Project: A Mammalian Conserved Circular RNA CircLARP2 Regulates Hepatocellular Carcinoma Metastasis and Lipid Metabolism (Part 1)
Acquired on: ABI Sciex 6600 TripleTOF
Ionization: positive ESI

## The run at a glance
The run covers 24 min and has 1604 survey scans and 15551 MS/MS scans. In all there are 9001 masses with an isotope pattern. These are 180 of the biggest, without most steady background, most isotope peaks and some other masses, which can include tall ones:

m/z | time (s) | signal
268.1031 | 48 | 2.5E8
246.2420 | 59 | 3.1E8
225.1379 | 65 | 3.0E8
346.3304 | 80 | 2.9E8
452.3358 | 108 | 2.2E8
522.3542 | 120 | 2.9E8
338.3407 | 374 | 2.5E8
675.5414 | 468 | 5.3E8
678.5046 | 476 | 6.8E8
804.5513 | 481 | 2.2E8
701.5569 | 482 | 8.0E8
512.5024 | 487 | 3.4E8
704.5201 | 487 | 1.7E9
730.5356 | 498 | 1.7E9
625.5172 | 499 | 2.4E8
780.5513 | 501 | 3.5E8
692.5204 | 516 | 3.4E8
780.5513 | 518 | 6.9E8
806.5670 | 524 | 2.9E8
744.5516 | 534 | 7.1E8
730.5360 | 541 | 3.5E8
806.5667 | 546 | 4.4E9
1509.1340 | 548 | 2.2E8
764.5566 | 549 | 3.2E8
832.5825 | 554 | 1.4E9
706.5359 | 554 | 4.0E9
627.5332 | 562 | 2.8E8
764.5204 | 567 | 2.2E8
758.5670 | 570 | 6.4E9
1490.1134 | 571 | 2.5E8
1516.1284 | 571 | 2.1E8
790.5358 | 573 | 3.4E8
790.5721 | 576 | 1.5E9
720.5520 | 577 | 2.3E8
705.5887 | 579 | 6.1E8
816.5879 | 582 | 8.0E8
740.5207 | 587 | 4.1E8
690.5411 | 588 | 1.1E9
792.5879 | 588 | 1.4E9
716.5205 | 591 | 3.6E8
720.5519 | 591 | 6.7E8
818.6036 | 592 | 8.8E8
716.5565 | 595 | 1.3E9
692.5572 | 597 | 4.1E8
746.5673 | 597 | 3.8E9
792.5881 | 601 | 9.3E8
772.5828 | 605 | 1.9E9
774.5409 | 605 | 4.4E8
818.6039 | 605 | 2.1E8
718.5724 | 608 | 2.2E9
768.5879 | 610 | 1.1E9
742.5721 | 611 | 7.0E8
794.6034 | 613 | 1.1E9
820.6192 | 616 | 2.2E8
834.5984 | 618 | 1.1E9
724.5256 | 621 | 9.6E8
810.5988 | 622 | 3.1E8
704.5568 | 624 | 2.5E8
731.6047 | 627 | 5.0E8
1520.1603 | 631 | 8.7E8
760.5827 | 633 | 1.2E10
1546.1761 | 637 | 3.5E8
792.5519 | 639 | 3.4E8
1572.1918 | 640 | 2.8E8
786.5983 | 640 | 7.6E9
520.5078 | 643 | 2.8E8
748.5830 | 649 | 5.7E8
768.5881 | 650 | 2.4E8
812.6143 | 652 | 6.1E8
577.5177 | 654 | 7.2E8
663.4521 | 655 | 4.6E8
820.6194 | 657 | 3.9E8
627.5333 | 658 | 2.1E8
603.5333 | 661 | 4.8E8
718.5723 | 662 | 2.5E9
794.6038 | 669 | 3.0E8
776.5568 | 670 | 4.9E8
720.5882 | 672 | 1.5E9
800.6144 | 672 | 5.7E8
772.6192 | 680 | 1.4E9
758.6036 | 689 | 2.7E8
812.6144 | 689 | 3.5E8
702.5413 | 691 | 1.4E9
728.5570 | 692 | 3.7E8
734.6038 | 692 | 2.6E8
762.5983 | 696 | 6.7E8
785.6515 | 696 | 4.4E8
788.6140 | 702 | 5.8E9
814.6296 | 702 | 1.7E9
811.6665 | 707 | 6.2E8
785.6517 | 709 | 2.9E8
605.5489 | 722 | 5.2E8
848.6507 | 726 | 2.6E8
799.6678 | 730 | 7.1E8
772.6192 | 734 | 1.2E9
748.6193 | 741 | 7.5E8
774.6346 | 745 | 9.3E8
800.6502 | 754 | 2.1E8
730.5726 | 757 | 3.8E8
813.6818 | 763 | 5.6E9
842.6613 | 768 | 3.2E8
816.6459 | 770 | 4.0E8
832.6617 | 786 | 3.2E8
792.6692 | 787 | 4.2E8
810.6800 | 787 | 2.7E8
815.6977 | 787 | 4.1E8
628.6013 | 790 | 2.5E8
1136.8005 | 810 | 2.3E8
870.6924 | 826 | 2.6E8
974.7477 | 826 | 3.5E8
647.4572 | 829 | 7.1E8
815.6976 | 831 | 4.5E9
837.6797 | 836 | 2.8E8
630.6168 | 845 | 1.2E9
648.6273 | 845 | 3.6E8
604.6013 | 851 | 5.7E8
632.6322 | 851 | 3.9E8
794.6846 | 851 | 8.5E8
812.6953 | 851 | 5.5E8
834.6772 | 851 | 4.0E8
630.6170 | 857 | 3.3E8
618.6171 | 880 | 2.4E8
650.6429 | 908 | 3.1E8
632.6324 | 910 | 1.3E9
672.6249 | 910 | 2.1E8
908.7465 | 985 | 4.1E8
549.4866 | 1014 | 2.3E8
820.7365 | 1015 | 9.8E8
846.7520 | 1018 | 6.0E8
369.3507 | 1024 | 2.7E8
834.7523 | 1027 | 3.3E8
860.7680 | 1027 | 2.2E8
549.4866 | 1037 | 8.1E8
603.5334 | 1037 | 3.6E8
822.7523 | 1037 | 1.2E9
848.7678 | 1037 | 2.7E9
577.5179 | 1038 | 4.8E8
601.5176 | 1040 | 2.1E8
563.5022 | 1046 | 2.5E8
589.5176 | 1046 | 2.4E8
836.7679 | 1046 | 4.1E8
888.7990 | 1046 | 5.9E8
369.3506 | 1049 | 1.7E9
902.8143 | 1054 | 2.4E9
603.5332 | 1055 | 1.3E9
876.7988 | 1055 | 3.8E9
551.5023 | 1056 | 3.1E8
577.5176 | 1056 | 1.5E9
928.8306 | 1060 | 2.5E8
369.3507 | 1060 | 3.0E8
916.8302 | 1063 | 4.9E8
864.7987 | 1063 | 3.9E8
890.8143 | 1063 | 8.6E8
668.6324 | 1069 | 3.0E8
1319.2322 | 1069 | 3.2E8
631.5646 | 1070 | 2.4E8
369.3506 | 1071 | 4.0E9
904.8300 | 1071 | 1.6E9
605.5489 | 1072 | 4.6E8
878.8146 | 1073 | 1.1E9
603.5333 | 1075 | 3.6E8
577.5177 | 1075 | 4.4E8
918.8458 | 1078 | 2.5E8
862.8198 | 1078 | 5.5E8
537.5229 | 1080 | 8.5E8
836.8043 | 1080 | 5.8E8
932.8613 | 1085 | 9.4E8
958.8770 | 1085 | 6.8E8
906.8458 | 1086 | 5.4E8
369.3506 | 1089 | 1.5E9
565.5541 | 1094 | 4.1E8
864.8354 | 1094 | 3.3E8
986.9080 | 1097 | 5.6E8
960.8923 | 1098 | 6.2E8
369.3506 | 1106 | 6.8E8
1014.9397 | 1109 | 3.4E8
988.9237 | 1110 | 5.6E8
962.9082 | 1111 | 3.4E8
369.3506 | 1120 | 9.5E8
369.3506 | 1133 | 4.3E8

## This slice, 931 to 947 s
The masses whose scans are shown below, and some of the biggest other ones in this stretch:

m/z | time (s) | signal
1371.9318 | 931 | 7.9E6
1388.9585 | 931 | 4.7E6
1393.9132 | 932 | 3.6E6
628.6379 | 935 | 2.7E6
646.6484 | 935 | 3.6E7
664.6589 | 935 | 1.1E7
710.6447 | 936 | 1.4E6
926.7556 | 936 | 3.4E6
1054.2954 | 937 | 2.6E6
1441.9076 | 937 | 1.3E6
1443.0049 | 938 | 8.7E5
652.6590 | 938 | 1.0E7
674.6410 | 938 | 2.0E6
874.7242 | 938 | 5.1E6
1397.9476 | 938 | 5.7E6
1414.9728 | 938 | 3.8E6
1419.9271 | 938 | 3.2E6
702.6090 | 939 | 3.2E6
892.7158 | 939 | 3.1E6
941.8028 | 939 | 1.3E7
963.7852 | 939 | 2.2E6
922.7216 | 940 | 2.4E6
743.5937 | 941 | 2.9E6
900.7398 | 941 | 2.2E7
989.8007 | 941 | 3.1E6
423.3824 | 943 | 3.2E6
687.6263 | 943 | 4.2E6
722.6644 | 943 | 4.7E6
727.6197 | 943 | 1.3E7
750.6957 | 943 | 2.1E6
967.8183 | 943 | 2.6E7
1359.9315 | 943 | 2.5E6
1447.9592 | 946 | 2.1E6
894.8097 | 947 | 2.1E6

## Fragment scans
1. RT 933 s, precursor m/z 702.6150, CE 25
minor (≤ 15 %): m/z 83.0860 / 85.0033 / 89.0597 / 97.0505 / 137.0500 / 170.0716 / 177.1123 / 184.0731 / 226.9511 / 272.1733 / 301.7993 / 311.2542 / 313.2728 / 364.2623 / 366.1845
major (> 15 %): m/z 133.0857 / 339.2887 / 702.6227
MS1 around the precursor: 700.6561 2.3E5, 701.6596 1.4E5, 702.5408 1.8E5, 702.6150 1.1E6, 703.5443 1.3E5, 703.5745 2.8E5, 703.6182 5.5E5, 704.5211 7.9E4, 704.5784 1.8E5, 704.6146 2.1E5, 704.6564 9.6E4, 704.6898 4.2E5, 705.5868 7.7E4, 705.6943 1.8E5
Fragments with one fitting formula: 170.0716 C10H8N3+, 133.0857 C6H13O3+, 97.0505 C3H5N4+, 89.0597 C4H9O2+, 83.0860 C6H11+.

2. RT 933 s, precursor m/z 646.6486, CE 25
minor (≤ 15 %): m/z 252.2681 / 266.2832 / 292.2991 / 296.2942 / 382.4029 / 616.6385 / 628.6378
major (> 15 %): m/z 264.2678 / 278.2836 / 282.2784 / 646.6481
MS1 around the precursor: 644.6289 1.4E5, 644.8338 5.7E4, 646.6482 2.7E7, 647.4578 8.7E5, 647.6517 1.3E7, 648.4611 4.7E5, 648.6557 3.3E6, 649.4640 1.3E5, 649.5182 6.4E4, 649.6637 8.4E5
The ion is C43H84NO2+. Confidence 0.99. Likely class: Sphingolipids.
Peaks: 252.2681 = C17H34N+ | 264.2678 = C18H34N+ | 278.2836 = C19H36N+ | 282.2784 = C18H36NO+ | 296.2942 = C19H38NO+ | 628.6378 = C43H82NO+ loss of H2O | 646.6481 = precursor

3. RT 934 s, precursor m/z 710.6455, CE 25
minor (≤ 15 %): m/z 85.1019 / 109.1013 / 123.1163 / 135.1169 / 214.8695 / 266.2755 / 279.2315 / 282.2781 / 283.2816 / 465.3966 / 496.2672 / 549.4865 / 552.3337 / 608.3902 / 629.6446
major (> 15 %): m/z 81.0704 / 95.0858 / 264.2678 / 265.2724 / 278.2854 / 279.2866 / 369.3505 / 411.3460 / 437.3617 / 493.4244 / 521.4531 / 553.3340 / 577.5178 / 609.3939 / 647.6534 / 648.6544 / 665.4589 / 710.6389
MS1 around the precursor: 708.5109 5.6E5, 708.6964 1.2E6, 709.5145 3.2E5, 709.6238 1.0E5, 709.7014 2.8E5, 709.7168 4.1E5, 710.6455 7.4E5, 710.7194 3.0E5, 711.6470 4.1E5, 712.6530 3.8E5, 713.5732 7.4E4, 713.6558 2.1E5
Fragments with one fitting formula: 135.1169 C10H15+, 109.1013 C8H13+, 95.0858 C7H11+, 81.0704 C6H9+.

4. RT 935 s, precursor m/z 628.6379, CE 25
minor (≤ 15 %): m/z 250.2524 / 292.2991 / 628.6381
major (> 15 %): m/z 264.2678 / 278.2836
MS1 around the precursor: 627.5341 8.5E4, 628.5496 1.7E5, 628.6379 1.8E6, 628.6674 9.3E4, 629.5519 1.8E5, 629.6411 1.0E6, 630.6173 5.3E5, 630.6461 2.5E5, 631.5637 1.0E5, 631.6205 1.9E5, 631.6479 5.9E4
C43H82NO+; most likely C43H85NO3 as [M+H-2H2O]+. No structure assigned. Confidence 0.75.
Peaks: 250.2524 = C17H32N+ | 264.2678 = C18H34N+ | 278.2836 = C19H36N+ | 628.6381 = precursor

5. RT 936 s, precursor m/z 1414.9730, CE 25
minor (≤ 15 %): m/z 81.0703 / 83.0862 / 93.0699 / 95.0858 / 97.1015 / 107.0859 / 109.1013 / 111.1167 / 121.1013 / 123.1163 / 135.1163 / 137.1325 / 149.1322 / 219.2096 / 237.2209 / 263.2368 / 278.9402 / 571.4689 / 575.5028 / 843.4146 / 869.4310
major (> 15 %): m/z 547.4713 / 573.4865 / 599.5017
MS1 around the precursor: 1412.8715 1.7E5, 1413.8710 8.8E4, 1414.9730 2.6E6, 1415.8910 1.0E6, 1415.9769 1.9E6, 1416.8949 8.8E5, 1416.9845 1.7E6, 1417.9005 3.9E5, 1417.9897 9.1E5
Ion formula probably C77H142NO17P2+. Some main peaks are unassigned, so the spectrum may be mixed.

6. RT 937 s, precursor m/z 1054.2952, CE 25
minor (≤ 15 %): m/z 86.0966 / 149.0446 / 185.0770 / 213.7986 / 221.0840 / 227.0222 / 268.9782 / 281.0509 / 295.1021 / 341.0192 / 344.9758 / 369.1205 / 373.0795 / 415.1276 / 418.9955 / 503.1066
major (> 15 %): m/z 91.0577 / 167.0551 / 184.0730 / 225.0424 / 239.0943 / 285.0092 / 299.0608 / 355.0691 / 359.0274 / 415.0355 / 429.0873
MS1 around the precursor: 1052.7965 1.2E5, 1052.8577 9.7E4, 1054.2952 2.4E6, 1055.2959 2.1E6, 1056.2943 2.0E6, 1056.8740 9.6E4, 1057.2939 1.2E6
Likely siloxane background ion. Confidence 0.95.

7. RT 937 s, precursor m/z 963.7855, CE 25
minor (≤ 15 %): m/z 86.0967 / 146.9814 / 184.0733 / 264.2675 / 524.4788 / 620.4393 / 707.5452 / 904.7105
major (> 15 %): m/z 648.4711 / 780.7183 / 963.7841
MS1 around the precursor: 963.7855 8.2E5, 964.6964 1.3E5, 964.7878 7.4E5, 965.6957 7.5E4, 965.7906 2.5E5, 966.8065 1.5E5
Ion formula probably C55H109N2NaO7P+.

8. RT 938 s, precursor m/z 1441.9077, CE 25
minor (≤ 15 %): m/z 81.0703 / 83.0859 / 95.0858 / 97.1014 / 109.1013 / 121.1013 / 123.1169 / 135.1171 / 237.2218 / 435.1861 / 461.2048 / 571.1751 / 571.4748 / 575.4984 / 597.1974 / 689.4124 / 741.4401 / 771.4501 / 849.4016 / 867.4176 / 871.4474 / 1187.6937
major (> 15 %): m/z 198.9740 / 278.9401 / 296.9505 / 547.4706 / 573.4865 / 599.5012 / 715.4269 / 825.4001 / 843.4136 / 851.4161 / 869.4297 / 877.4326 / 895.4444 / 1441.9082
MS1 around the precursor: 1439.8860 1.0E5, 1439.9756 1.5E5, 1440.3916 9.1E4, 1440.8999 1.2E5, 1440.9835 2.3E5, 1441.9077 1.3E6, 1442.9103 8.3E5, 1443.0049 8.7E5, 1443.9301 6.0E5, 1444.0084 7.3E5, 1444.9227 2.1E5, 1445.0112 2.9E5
Comes out with scan 5, and together they fit one molecule, C77H138O17P2, as [M+NH4]+ there and [M+2Na-H]+ here. From this scan alone: Fragments with one fitting formula: 135.1171 C10H15+, 121.1013 C9H13+, 109.1013 C8H13+, 95.0858 C7H11+, 81.0703 C6H9+.

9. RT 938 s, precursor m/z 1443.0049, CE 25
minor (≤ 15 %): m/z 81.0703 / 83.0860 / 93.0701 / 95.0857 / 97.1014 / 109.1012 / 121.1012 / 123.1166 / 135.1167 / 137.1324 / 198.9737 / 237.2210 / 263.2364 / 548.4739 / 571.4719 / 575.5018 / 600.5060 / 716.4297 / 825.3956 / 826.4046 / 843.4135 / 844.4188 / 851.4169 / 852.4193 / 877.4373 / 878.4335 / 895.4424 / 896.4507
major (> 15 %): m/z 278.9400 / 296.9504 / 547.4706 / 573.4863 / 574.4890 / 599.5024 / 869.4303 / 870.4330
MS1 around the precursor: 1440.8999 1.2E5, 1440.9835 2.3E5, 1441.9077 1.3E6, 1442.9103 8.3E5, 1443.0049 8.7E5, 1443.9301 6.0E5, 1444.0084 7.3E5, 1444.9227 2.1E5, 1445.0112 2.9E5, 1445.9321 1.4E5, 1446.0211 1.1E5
Fragments with one fitting formula: 135.1167 C10H15+, 121.1012 C9H13+, 109.1012 C8H13+, 95.0857 C7H11+, 83.0860 C6H11+, 81.0703 C6H9+.

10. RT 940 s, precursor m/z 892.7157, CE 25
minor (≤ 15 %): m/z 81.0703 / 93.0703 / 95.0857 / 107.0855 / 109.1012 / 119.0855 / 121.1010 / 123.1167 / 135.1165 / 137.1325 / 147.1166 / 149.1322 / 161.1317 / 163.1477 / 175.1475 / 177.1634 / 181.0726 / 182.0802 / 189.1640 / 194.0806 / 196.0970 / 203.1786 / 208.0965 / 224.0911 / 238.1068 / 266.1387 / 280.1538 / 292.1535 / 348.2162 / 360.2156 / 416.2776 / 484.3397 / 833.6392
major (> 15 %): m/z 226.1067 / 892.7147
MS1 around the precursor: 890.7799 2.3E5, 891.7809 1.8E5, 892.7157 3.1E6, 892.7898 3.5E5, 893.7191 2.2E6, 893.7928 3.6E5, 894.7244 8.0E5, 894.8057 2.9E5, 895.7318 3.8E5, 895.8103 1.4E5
Fragments with one fitting formula: 149.1322 C11H17+, 135.1165 C10H15+, 123.1167 C9H15+, 121.1010 C9H13+, 109.1012 C8H13+, 95.0857 C7H11+, 81.0703 C6H9+.

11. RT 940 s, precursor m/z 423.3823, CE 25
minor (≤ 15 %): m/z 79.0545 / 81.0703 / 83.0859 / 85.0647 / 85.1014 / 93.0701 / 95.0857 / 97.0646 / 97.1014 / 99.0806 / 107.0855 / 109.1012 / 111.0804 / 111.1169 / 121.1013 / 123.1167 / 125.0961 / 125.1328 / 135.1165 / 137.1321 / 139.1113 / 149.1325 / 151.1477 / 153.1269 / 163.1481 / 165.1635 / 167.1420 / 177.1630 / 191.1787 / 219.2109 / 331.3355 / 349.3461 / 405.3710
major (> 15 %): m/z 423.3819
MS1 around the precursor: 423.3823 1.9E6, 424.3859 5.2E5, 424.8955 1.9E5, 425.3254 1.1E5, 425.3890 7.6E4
The ion is C27H51O3+. Confidence 1.00. Likely class: Glycerolipids.
Peaks: 79.0545 = C6H7+ | 81.0703 = C6H9+ | 83.0859 = C6H11+ | 85.0647 = C5H9O+ | 85.1014 = C6H13+ | 93.0701 = C7H9+ | 95.0857 = C7H11+ | 97.0646 = C6H9O+ | 97.1014 = C7H13+ | 99.0806 = C6H11O+ | 107.0855 = C8H11+ | 109.1012 = C8H13+ | 111.0804 = C7H11O+ | 111.1169 = C8H15+ | 121.1013 = C9H13+ | 123.1167 = C9H15+ | 125.0961 = C8H13O+ | 125.1328 = C9H17+ | 135.1165 = C10H15+ | 137.1321 = C10H17+ | 139.1113 = C9H15O+ | 149.1325 = C11H17+ | 151.1477 = C11H19+ | 153.1269 = C10H17O+ | 163.1481 = C12H19+ | 165.1635 = C12H21+ | 177.1630 = C13H21+ | 191.1787 = C14H23+ | 219.2109 = C16H27+ | 331.3355 = C24H43+ loss of C3H8O3 | 349.3461 = C24H45O+ loss of C3H6O2 | 423.3819 = precursor

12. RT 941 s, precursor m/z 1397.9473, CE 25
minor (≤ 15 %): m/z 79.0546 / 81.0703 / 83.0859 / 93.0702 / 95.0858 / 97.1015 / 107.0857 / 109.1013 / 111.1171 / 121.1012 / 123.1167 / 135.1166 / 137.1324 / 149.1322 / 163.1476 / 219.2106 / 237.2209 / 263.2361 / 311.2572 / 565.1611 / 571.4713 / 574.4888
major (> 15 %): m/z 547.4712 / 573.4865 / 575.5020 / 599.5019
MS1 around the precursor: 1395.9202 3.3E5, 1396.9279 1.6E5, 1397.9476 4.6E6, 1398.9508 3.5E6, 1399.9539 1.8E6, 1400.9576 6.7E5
Appears at about the same time as scan 5, and together they fit one molecule, C77H138O17P2, as [M+NH4]+ there and [M+H]+ here. The ion is then C77H139O17P2+.

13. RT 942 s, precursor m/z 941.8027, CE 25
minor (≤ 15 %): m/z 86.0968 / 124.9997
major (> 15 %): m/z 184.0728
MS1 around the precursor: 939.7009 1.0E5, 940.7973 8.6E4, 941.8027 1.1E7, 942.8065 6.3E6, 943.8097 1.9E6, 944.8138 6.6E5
Ion formula probably C55H110N2O7P+. Confidence 0.72.
Peaks: 184.0728 = C5H15NO4P+

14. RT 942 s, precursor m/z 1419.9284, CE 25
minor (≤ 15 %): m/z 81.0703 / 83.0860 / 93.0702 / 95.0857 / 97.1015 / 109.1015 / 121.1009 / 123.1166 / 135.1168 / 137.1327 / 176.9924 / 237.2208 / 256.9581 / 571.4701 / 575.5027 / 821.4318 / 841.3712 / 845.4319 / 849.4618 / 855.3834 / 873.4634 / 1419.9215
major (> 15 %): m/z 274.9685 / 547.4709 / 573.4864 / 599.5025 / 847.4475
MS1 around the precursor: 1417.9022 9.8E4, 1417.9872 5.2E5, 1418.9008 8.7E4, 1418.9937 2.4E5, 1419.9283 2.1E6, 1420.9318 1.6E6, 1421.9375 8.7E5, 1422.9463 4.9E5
Appears at about the same time as scan 5, and the two masses fit one molecule, C77H138O17P2, as [M+NH4]+ there and [M+Na]+ here. The ion is then C77H138NaO17P2+.

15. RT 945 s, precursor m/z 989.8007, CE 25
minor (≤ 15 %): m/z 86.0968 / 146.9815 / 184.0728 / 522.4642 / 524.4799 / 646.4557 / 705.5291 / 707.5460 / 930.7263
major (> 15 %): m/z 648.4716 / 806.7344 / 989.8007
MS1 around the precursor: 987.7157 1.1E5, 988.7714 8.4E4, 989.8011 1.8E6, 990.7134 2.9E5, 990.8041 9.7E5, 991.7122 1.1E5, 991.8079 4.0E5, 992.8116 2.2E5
The ion is C57H111N2NaO7P+.

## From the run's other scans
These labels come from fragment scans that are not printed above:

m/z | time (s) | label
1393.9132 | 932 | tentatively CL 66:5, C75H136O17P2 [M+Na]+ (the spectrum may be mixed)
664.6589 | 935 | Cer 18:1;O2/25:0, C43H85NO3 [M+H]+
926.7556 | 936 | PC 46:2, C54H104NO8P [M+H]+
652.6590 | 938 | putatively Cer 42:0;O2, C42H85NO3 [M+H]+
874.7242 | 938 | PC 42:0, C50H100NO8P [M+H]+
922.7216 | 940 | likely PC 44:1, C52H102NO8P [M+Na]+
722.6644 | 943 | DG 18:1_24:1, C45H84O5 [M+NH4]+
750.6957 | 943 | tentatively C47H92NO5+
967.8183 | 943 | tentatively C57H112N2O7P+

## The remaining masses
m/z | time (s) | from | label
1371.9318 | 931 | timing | probably [M+H]+ of the molecule that gives 1393.9132 (tentatively CL 66:5)
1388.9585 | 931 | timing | probably [M+NH4]+ of the molecule that gives 1393.9132 (tentatively CL 66:5)
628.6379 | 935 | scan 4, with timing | probably [M+H-2H2O]+ of the molecule that gives 664.6589 (Cer 18:1;O2/25:0)
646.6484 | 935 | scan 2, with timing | probably [M+H-H2O]+ of the molecule that gives 664.6589 (Cer 18:1;O2/25:0)
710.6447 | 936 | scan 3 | unknown
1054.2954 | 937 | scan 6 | probably a siloxane background ion
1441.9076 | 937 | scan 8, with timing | probably [M+2Na-H]+ of the molecule that gives 1397.9476 (C77H138O17P2)
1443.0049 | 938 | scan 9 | unknown
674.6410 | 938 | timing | probably [M+Na]+ of the molecule that gives 652.6590 (putatively Cer 42:0;O2)
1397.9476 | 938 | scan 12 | probably C77H139O17P2+ (the spectrum may be mixed), which with 1419.9271, 1414.9728 and 1441.9076 fits [M+H]+ of C77H138O17P2
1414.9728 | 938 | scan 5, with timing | probably [M+NH4]+ of the molecule that gives 1397.9476 (C77H138O17P2)
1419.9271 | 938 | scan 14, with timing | probably [M+Na]+ of the molecule that gives 1397.9476 (C77H138O17P2)
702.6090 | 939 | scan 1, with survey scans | probably an isotope peak of 701.6042
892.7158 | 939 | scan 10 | unknown
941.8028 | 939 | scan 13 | tentatively C55H110N2O7P+
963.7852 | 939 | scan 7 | tentatively C55H109N2NaO7P+
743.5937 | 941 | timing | probably [M+K]+ of the molecule that gives 722.6644 (DG 18:1_24:1)
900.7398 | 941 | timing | probably [M+H]+ of the molecule that gives 922.7216 (likely PC 44:1)
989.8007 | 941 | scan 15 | probably C57H111N2NaO7P+
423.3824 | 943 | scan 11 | C27H51O3+
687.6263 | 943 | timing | probably [M+H-H2O]+ of the molecule that gives 722.6644 (DG 18:1_24:1)
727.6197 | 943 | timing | probably [M+Na]+ of the molecule that gives 722.6644 (DG 18:1_24:1)
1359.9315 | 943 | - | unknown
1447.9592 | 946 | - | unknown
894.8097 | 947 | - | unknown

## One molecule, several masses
- At 932 s, 3 masses probably come from one molecule, tentatively CL 66:5 (C75H136O17P2): 1393.9132 [M+Na]+, 1371.9318 [M+H]+ and 1388.9585 [M+NH4]+.
- At 935 s, 3 masses probably come from one molecule, Cer 18:1;O2/25:0 (C43H85NO3): 664.6589 [M+H]+, 646.6484 [M+H-H2O]+ and 628.6379 [M+H-2H2O]+.
- At 938 s, 2 masses probably come from one molecule, putatively Cer 42:0;O2 (C42H85NO3): 652.6590 [M+H]+ and 674.6410 [M+Na]+.
- At 938 s, 4 masses probably come from one molecule, C77H138O17P2: 1397.9476 [M+H]+, 1419.9271 [M+Na]+, 1414.9728 [M+NH4]+ and 1441.9076 [M+2Na-H]+.
- At 940 s, 2 masses probably come from one molecule, likely PC 44:1 (C52H102NO8P): 922.7216 [M+Na]+ and 900.7398 [M+H]+.
- At 943 s, 4 masses probably come from one molecule, DG 18:1_24:1 (C45H84O5): 722.6644 [M+NH4]+, 727.6197 [M+Na]+, 743.5937 [M+K]+ and 687.6263 [M+H-H2O]+.